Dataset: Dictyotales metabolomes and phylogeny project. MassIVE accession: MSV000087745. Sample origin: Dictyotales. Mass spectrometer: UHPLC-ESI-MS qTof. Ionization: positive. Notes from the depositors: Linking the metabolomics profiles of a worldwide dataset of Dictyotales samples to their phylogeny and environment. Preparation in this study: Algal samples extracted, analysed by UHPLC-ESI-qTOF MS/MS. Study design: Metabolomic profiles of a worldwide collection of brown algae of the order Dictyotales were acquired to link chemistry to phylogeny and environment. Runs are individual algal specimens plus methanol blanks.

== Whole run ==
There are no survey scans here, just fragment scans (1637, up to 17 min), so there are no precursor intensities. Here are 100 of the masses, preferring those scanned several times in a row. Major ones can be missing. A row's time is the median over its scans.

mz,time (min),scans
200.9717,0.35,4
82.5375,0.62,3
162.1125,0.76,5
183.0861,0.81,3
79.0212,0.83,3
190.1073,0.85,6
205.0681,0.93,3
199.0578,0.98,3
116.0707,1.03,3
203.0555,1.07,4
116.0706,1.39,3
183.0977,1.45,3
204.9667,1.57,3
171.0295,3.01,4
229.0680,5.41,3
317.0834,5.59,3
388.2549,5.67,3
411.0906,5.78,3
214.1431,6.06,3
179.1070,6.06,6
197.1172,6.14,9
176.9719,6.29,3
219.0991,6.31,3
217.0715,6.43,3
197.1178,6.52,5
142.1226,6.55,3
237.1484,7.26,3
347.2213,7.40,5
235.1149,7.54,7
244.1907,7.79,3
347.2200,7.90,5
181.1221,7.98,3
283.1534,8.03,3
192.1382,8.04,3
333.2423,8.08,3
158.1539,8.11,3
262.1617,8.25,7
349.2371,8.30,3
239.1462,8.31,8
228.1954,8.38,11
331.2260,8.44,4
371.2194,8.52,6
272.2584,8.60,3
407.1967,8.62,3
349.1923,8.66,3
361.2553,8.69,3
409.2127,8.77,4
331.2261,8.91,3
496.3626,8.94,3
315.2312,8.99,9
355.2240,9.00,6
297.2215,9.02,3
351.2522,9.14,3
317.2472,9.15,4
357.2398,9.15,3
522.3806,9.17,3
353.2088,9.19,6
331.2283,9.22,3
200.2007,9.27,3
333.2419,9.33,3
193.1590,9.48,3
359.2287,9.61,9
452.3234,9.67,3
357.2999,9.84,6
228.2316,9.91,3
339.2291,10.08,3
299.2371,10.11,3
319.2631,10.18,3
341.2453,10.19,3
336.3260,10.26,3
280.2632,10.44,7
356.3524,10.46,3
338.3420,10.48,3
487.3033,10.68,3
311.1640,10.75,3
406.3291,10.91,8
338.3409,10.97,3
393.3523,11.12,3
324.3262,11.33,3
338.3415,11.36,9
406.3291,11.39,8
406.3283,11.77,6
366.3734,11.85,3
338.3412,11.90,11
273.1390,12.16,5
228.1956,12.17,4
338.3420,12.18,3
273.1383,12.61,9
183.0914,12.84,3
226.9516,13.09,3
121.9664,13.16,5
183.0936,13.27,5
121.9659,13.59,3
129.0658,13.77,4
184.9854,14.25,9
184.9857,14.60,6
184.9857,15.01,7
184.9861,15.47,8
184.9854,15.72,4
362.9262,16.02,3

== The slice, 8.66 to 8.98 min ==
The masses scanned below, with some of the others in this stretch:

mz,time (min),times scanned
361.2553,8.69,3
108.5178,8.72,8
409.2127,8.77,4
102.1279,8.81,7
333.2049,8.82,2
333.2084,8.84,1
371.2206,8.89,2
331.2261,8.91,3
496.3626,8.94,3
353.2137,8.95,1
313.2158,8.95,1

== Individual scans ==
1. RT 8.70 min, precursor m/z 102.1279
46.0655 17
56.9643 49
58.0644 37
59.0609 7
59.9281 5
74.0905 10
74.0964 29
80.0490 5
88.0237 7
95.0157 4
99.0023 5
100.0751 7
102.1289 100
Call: The ion is C6H16N+.

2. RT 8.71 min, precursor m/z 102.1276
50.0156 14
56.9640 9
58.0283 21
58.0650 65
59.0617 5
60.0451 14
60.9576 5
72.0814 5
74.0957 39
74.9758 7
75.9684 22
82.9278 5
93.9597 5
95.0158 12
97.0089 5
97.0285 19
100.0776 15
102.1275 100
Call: C6H16N+; most likely C6H15N as [M+H]+. No structure assigned.

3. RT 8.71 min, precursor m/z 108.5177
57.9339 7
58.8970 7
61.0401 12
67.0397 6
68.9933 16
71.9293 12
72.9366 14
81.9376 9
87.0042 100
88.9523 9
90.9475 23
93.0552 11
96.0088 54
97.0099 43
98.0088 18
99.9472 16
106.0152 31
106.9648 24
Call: No formula scored well. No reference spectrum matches.

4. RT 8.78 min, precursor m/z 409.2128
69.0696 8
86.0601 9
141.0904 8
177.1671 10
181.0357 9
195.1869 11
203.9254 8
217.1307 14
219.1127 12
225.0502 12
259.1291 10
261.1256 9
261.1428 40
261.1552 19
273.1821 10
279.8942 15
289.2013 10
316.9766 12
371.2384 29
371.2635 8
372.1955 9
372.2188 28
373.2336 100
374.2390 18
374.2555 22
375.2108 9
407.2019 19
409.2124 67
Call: Small ions: 86.0601 C4H8NO+, 69.0696 C5H9+. No formula scored well. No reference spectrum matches.

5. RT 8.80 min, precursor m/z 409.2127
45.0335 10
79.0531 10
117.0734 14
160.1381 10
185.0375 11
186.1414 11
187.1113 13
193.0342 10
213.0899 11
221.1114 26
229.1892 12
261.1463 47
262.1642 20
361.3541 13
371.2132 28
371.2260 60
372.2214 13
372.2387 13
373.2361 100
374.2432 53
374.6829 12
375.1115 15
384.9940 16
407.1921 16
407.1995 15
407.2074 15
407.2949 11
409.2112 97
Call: Losses from the precursor: HCl to 373.2361. Small ions: 45.0335 C2H5O+. No formula scored well. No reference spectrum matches.

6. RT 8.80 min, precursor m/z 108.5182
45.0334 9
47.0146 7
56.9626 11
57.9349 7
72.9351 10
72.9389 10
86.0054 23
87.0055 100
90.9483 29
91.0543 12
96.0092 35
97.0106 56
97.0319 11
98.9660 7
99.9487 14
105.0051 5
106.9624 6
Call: No formula scored well. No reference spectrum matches.

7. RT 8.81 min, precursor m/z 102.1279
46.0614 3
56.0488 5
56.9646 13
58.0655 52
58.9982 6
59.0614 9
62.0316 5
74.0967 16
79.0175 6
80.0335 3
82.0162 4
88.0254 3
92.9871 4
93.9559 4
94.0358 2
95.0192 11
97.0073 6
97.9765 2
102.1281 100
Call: [M+H]+ of C6H15N; best candidate, uncertain: Triethylamine, CCN(CC)CC. Confidence 0.64. Class: Organonitrogen compounds.
Annotated peaks: m/z 102.1281 C6H16N+ (precursor) | m/z 74.0967 C4H12N+ (C2H4 lost) | m/z 58.0655 C3H8N+ (C3H8 lost)
Possible structures for C6H15N [M+H]+ (probability): Triethylamine, CCN(CC)CC: 0.64 | other: 0.36

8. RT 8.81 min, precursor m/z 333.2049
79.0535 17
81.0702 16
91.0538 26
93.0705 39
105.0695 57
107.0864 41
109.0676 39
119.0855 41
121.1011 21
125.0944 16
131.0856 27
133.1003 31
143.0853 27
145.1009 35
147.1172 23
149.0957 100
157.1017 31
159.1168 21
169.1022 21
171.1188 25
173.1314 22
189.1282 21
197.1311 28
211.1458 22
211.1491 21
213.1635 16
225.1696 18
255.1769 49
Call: The ion is C20H29O4+. Confidence 1.00.
Annotated peaks: m/z 213.1635 C16H21+ | m/z 211.1491 C16H19+ | m/z 189.1282 C13H17O+ | m/z 159.1168 C12H15+ | m/z 157.1017 C12H13+ | m/z 149.0957 C10H13O+ | m/z 147.1172 C11H15+ | m/z 145.1009 C11H13+ | m/z 143.0853 C11H11+ | m/z 133.1003 C10H13+ | m/z 131.0856 C10H11+ | m/z 121.1011 C9H13+ | m/z 119.0855 C9H11+ | m/z 107.0864 C8H11+ | m/z 105.0695 C8H9+ | m/z 93.0705 C7H9+ | m/z 91.0538 C7H7+ | m/z 81.0702 C6H9+ | m/z 79.0535 C6H7+

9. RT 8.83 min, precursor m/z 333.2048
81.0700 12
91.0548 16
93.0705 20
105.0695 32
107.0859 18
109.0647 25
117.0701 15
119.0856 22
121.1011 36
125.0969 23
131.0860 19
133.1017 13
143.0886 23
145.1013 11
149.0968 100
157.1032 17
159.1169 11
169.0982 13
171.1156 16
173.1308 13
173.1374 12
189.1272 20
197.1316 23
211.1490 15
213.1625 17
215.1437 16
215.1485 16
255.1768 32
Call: The ion is C20H29O4+. Confidence 1.00.
Annotated peaks: m/z 215.1437 C15H19O+ | m/z 213.1625 C16H21+ | m/z 211.1490 C16H19+ | m/z 197.1316 C15H17+ | m/z 189.1272 C13H17O+ | m/z 159.1169 C12H15+ | m/z 149.0968 C10H13O+ | m/z 145.1013 C11H13+ | m/z 133.1017 C10H13+ | m/z 131.0860 C10H11+ | m/z 125.0969 C8H13O+ | m/z 121.1011 C9H13+ | m/z 119.0856 C9H11+ | m/z 117.0701 C9H9+ | m/z 109.0647 C7H9O+ | m/z 107.0859 C8H11+ | m/z 105.0695 C8H9+ | m/z 93.0705 C7H9+ | m/z 91.0548 C7H7+ | m/z 81.0700 C6H9+

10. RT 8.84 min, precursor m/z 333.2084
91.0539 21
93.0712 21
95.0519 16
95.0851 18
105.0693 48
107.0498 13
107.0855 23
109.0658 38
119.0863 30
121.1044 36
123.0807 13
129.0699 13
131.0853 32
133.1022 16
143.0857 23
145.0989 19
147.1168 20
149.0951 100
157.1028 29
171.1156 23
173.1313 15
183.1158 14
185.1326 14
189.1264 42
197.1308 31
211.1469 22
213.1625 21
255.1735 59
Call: Small ions: 147.1168 C11H15+, 143.0857 C11H11+, 131.0853 C10H11+, 129.0699 C10H9+, 123.0807 C8H11O+, 119.0863 C9H11+, 107.0855 C8H11+, 107.0498 C7H7O+, 105.0693 C8H9+, 95.0851 C7H11+, 91.0539 C7H7+. No formula scored well. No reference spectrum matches.

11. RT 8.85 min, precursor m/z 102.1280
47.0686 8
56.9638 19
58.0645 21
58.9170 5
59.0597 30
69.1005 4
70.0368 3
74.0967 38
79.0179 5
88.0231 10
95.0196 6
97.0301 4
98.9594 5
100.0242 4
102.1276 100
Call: [M+H]+ of C6H15N, probably Triethylamine, CCN(CC)CC.

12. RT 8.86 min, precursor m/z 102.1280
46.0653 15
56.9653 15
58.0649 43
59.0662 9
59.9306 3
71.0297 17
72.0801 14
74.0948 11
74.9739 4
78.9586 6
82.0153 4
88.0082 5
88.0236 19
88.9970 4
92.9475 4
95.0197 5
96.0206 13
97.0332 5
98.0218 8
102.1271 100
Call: The ion is C6H16N+. A better scan would help confirm this.

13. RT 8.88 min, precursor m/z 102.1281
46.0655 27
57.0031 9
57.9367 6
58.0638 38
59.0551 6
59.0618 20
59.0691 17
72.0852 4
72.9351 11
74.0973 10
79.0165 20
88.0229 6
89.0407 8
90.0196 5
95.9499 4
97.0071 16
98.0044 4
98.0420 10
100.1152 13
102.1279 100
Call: The ion is C6H16N+. A better scan would help confirm this.

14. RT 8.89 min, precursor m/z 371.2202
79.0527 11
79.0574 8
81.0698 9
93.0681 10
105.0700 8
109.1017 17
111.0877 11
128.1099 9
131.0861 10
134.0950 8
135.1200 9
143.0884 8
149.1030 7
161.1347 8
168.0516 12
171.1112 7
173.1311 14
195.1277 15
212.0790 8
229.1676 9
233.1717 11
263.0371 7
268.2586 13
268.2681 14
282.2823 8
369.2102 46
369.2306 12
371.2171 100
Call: Small ions: 131.0861 C10H11+, 109.1017 C8H13+, 105.0700 C8H9+, 81.0698 C6H9+. No formula scored well. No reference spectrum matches.

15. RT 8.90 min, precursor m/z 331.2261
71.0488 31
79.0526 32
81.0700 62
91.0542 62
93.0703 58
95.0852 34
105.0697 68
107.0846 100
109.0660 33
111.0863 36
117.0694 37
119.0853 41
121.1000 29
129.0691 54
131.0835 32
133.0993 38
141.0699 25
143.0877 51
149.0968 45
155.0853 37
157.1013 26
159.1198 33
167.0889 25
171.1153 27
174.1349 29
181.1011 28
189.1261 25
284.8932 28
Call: The ion is C21H31O3+. Confidence 1.00.
Annotated peaks: m/z 181.1011 C14H13+ | m/z 157.1013 C12H13+ | m/z 155.0853 C12H11+ | m/z 149.0968 C10H13O+ | m/z 141.0699 C11H9+ | m/z 129.0691 C10H9+ | m/z 119.0853 C9H11+ | m/z 117.0694 C9H9+ | m/z 107.0846 C8H11+ | m/z 105.0697 C8H9+ | m/z 95.0852 C7H11+ | m/z 93.0703 C7H9+ | m/z 91.0542 C7H7+ | m/z 81.0700 C6H9+ | m/z 71.0488 C4H7O+

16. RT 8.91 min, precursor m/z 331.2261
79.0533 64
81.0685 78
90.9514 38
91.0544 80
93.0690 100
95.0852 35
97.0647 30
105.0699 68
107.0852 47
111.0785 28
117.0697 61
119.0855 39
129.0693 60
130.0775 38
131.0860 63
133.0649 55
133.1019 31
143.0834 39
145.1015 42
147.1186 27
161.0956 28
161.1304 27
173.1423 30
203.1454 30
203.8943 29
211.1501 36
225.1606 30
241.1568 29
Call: The ion is C21H31O3+. Confidence 1.00.
Annotated peaks: m/z 161.0956 C11H13O+ | m/z 145.1015 C11H13+ | m/z 133.1019 C10H13+ | m/z 133.0649 C9H9O+ | m/z 131.0860 C10H11+ | m/z 130.0775 C10H10+• | m/z 129.0693 C10H9+ | m/z 119.0855 C9H11+ | m/z 117.0697 C9H9+ | m/z 107.0852 C8H11+ | m/z 105.0699 C8H9+ | m/z 97.0647 C6H9O+ | m/z 95.0852 C7H11+ | m/z 93.0690 C7H9+ | m/z 91.0544 C7H7+ | m/z 79.0533 C6H7+
Possible structures for C21H30O3 [M+H]+ (probability): hydroxyprogesterone, CC(=O)C1(O)CCC2C3CCC4=CC(=O)CCC4(C)C3CCC21C: 0.07 | Bezisterim, C#CC1(O)CCC2C3C(O)C=C4CC(O)CCC4(C)C3CCC21C: 0.03 | CC(=O)OC1CCC2C3CCC4(C)C=CC(=O)CC4C3CCC12C: 0.03 | other: 0.87

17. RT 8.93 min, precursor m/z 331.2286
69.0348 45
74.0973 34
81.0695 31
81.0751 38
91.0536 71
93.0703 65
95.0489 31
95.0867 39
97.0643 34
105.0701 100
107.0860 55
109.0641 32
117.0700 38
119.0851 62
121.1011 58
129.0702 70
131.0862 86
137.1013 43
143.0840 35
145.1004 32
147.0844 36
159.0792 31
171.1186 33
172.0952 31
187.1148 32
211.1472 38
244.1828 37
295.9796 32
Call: Small ions: 131.0862 C10H11+, 129.0702 C10H9+, 121.1011 C9H13+, 119.0851 C9H11+, 117.0700 C9H9+, 107.0860 C8H11+, 105.0701 C8H9+, 93.0703 C7H9+, 91.0536 C7H7+, 81.0695 C6H9+, 74.0973 C4H12N+. No formula scored well. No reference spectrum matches.

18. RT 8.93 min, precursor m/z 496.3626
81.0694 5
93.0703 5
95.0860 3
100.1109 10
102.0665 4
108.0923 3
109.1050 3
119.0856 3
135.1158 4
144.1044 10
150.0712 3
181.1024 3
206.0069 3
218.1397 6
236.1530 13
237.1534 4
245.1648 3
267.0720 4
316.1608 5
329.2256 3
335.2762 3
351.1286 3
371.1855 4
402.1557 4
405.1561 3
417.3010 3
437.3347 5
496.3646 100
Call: Ion formula probably C28H50NO6+.

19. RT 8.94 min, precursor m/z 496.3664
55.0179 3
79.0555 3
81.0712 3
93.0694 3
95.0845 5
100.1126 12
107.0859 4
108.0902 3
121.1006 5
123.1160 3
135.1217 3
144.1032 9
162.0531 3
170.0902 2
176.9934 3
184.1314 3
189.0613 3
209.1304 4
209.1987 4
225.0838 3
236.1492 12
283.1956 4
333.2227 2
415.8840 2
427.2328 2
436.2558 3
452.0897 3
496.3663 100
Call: Small ions: 123.1160 C9H15+, 121.1006 C9H13+, 107.0859 C8H11+, 100.1126 C6H14N+, 93.0694 C7H9+, 55.0179 C3H3O+. No formula scored well. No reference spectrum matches.

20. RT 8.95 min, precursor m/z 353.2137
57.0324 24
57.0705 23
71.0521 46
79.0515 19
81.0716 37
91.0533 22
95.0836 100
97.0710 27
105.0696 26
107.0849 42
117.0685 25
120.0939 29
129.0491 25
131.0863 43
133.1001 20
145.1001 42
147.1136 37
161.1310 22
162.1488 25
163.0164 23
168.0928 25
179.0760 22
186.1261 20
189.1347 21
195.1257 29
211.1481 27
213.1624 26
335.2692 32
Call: Small ions: 131.0863 C10H11+, 107.0849 C8H11+, 105.0696 C8H9+, 91.0533 C7H7+, 57.0705 C4H9+. No formula scored well. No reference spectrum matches.

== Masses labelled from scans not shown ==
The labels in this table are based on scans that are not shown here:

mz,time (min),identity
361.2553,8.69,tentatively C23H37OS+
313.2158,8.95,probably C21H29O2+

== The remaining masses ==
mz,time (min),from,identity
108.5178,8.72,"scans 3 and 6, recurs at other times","unassigned (perhaps background, or a peak's tail)"
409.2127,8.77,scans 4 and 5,unassigned
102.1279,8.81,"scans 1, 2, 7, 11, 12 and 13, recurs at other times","likely Triethylamine, C6H15N [M+H]+, usually a lab contaminant (perhaps background, or a peak's tail)"
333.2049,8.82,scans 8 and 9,C20H29O4+
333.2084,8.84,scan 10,unassigned
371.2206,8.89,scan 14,unassigned
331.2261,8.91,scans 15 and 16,C21H31O3+
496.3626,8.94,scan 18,tentatively C28H50NO6+
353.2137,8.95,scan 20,unassigned